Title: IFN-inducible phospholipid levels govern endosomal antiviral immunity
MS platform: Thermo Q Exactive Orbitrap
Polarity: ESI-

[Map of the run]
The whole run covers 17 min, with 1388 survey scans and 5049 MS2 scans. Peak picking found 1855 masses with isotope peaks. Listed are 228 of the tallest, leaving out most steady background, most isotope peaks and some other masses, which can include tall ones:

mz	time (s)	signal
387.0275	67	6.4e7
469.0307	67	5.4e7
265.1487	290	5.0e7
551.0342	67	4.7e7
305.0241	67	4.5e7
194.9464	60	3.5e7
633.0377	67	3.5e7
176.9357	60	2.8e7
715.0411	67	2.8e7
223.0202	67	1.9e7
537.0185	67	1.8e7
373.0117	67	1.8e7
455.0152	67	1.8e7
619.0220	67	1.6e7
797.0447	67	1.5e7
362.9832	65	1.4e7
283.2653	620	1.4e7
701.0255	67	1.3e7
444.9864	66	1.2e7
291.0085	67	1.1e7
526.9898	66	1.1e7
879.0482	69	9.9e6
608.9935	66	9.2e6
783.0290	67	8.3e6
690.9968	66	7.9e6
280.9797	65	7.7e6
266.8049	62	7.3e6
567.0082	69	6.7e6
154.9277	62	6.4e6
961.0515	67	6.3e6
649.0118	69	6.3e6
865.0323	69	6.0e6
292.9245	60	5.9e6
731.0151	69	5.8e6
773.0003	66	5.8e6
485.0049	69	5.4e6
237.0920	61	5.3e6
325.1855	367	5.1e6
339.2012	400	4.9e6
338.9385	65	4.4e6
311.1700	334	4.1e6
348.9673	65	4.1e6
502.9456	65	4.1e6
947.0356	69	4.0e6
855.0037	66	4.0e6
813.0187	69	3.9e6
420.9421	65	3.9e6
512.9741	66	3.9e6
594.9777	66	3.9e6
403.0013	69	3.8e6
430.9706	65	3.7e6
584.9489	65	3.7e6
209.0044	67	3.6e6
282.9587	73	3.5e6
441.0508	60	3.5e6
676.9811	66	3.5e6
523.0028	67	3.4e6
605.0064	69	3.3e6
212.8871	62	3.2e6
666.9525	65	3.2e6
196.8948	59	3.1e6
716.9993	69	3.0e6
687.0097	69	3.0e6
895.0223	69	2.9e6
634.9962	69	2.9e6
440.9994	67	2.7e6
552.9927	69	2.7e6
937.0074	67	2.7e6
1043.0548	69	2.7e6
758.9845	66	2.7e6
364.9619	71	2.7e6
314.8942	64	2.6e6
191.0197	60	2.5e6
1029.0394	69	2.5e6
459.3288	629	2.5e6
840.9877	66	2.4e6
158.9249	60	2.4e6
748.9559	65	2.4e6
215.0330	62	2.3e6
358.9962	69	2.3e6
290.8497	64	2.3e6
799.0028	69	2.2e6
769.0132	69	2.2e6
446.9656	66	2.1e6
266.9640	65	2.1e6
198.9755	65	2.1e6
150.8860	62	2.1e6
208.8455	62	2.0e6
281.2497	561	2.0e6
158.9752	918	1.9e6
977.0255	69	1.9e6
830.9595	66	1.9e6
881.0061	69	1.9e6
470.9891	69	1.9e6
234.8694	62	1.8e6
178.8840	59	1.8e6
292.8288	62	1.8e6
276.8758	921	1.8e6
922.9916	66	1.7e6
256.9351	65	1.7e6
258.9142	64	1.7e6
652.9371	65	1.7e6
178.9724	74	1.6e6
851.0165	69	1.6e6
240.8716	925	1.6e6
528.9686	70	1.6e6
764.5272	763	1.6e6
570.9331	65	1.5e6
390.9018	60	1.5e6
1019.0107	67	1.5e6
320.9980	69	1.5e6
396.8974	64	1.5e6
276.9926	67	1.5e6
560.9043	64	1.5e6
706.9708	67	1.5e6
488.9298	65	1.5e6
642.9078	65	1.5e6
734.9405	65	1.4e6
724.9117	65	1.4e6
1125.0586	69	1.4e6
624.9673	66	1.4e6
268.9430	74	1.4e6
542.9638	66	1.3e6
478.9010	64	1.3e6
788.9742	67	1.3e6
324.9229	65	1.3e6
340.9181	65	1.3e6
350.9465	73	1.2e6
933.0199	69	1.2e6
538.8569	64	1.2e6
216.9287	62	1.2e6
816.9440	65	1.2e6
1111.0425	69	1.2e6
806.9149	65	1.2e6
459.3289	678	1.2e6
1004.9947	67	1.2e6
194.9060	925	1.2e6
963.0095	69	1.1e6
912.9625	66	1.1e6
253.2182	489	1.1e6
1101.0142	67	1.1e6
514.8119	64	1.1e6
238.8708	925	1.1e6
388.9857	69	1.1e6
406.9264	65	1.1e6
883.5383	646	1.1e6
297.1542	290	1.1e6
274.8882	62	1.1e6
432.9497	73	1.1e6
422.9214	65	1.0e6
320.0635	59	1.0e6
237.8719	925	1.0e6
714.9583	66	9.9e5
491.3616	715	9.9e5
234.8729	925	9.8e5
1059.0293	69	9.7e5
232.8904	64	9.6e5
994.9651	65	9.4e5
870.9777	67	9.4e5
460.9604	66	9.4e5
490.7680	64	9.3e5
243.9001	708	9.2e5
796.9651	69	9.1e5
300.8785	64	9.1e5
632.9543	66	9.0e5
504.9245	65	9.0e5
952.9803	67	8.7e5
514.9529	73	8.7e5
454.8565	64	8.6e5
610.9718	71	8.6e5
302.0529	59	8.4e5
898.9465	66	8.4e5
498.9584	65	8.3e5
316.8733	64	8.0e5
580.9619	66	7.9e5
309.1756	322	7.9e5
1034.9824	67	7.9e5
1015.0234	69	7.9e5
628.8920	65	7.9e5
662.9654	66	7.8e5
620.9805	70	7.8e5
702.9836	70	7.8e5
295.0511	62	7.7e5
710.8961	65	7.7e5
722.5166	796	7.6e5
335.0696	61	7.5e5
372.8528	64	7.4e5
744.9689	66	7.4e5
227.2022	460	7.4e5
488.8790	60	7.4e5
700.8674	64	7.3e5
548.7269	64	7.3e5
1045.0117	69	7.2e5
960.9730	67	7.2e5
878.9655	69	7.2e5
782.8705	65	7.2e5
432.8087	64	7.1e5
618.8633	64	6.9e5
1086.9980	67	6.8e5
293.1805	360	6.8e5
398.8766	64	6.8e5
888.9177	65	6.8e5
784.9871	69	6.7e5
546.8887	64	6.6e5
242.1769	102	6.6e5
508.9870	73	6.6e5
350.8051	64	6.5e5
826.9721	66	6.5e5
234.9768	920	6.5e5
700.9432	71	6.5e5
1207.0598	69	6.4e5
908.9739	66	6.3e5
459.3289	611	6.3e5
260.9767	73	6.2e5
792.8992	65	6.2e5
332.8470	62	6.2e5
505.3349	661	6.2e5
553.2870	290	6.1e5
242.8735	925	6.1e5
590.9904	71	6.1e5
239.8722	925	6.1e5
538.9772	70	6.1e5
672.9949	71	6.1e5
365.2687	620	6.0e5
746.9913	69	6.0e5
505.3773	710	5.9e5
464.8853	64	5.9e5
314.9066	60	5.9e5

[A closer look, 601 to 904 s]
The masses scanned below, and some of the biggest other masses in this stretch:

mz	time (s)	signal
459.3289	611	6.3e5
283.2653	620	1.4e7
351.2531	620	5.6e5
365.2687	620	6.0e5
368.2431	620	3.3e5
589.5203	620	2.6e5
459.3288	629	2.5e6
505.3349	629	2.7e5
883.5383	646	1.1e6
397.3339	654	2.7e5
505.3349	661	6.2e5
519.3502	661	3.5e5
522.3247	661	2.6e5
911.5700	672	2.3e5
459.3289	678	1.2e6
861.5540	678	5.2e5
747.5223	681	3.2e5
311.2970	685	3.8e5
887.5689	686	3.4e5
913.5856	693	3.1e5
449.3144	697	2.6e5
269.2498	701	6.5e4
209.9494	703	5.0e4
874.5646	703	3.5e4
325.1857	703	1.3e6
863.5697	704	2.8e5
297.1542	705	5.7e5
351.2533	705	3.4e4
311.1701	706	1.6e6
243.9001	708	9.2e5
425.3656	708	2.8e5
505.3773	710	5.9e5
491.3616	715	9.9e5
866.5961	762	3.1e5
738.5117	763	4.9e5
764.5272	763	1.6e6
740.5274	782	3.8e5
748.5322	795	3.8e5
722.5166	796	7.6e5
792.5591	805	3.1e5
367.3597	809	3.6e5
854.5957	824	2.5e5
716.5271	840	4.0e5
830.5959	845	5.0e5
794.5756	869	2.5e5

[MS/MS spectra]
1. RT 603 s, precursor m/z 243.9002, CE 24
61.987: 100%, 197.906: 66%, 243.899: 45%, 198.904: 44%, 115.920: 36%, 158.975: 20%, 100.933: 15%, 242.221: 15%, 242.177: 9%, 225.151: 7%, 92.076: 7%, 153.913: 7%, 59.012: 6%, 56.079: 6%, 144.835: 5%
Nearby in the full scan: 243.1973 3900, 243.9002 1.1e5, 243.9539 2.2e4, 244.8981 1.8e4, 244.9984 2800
Likely inorganic or metal-containing ion.

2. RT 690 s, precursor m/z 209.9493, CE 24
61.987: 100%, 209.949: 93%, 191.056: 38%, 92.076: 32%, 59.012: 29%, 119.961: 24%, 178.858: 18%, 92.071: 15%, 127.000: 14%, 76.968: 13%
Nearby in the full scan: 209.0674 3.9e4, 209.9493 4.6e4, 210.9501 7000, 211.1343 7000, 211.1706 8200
Likely inorganic or metal-containing ion. This scan alone may not settle the call.

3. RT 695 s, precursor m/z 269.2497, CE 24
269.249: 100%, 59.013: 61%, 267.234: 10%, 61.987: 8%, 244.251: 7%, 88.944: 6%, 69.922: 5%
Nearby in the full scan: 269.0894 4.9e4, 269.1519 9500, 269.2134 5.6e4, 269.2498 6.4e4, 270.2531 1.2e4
Composition C17H33O2-; not identified further. The spectrum may be mixed.

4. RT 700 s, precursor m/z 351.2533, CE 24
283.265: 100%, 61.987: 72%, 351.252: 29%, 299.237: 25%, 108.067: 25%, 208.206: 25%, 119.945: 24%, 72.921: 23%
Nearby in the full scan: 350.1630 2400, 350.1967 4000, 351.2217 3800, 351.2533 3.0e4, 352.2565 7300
Composition C19H36NaO4-; not identified further. This ion alone may not settle the call.

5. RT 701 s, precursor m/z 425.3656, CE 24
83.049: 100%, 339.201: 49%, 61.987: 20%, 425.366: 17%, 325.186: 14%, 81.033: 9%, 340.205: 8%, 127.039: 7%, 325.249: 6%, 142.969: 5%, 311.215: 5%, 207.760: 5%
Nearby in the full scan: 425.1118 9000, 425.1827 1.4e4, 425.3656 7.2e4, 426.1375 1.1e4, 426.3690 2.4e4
Best ion formula, uncertain: C26H49O4-. This scan alone may not settle the call.

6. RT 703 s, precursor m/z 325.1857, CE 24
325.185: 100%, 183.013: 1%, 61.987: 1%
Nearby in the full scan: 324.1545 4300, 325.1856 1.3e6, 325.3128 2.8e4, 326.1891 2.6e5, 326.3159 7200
Composition C18H29O3S-; not identified further. Likely class: Benzene and substituted derivatives.
Fragment ions: m/z 183.013 C8H7O3S-; m/z 325.185 precursor

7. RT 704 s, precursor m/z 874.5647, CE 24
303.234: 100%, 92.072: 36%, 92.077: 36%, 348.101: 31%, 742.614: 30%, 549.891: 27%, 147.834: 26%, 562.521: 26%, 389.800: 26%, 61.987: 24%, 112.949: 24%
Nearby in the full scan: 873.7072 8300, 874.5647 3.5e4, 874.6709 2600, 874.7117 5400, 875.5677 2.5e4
Best ion formula, uncertain: C49H81NO10P-.
Fragment ions: m/z 92.072 C3H10NO2-; m/z 348.101 C17H19NO5P-; m/z 562.521 C36H68NO3-

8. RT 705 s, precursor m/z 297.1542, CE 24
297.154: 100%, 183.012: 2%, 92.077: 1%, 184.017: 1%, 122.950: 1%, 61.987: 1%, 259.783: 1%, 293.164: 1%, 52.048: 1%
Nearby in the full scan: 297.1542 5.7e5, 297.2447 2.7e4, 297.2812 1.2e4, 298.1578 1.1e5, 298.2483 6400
Best ion formula, uncertain: C16H25O3S-.

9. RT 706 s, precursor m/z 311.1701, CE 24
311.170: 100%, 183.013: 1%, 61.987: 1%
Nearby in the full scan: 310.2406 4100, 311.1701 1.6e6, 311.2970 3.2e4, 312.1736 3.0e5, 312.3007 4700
Best ion formula, uncertain: C17H27O3S-. This scan alone may not settle the call.
Fragment ions: m/z 183.013 C8H7O3S-; m/z 311.170 precursor

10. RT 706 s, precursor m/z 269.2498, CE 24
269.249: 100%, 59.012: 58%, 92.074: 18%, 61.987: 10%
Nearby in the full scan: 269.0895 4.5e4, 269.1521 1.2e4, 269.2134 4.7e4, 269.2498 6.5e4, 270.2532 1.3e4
Best ion formula, uncertain: C17H33O2-. The spectrum may be mixed.

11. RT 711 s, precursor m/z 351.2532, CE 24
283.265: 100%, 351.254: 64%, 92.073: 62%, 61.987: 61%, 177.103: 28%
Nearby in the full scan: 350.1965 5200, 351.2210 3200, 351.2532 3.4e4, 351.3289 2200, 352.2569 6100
Composition C19H36NaO4-; not identified further. This ion alone may not settle the call.

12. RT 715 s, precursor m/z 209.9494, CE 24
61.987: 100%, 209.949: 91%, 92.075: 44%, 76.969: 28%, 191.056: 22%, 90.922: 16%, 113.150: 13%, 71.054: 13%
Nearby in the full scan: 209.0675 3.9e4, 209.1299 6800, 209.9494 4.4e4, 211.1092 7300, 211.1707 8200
Likely inorganic or metal-containing ion.

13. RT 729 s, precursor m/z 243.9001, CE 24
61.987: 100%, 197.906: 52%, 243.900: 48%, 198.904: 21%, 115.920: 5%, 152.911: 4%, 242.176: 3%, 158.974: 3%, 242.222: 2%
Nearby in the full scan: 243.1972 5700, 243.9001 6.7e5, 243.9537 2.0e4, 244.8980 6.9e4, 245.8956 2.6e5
Likely inorganic or metal-containing ion.

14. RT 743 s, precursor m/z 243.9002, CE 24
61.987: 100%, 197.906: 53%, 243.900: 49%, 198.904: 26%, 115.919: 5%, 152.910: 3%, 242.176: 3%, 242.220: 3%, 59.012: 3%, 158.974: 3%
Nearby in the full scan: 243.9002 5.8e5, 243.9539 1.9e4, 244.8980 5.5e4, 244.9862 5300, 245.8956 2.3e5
Likely inorganic or metal-containing ion.

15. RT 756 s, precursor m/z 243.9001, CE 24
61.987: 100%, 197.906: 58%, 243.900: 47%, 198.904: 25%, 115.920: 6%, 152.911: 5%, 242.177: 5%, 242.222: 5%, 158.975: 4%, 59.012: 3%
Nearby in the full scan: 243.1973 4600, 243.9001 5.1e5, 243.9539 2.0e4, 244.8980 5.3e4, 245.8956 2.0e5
Likely inorganic or metal-containing ion.

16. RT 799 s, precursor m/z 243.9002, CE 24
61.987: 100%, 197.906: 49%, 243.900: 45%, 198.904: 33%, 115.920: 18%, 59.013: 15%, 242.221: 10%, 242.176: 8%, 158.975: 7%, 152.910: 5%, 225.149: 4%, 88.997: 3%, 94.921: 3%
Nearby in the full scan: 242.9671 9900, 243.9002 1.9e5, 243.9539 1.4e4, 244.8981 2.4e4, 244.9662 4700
Likely inorganic or metal-containing ion.

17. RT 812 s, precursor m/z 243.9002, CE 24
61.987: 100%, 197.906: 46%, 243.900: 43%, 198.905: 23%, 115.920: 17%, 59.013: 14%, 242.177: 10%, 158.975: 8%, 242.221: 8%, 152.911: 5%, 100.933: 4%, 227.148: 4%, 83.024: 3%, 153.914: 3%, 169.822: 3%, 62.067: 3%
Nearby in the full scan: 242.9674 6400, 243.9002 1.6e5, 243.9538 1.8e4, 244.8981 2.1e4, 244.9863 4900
Likely inorganic or metal-containing ion.

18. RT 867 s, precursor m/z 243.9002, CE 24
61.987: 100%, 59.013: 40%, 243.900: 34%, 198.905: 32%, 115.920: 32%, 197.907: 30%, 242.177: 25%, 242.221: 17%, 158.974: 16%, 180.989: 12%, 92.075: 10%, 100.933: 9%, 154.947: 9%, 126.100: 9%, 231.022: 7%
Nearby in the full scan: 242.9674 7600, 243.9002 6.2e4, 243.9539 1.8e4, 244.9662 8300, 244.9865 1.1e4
Likely inorganic or metal-containing ion.

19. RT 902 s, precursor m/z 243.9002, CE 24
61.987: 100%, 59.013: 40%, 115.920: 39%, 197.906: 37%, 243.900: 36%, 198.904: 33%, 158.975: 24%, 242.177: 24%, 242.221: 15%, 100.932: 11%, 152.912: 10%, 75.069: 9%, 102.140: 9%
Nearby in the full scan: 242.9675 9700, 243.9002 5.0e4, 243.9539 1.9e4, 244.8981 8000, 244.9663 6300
Likely inorganic or metal-containing ion.

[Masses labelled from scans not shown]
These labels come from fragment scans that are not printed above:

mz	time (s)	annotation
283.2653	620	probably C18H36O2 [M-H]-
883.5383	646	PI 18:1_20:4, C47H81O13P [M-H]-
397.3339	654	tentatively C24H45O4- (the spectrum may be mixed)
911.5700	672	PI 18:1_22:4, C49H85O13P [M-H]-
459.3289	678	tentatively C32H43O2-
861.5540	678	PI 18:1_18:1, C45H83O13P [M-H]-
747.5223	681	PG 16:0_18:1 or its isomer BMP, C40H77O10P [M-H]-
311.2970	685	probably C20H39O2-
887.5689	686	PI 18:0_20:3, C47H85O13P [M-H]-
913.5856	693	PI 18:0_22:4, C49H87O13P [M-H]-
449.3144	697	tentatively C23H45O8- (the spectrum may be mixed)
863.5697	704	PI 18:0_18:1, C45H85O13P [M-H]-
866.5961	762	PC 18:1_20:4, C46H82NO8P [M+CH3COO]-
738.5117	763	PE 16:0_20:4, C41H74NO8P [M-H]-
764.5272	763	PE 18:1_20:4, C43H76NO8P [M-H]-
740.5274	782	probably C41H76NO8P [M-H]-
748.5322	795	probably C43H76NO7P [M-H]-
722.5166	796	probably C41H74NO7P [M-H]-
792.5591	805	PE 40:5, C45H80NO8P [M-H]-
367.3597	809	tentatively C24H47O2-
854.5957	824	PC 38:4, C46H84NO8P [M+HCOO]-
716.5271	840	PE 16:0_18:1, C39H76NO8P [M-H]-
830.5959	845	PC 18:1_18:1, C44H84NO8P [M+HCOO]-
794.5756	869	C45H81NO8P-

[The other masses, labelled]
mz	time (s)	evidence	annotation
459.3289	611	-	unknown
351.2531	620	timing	probably [M-H+HCOONa]- of the molecule that gives 283.2653 (C18H36O2)
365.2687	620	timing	probably [M-H+CH3COONa]- of the molecule that gives 283.2653 (C18H36O2)
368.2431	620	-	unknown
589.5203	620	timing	probably [2M+Na-2H]- of the molecule that gives 283.2653 (C18H36O2)
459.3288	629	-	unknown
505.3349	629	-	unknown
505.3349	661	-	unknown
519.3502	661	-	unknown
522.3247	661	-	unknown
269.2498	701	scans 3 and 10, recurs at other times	probably C17H33O2- (the spectrum may be mixed) (perhaps background, or a peak's tail)
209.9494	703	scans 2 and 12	probably an inorganic or metal-containing ion
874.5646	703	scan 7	tentatively C49H81NO10P-
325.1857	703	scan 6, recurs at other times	C18H29O3S- (perhaps background, or a peak's tail)
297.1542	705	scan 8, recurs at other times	tentatively C16H25O3S- (perhaps background, or a peak's tail)
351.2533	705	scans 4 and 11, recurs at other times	probably C19H36NaO4- (perhaps background, or a peak's tail)
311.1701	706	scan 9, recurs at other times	tentatively C17H27O3S- (perhaps background, or a peak's tail)
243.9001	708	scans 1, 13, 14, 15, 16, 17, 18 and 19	probably an inorganic or metal-containing ion
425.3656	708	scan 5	tentatively C26H49O4-
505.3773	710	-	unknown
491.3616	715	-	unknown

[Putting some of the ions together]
- At 620 s, 4 masses probably come from one molecule, C18H36O2: 283.2653 [M-H]-, 351.2531 [M-H+HCOONa]-, 365.2687 [M-H+CH3COONa]- and 589.5203 [2M+Na-2H]-.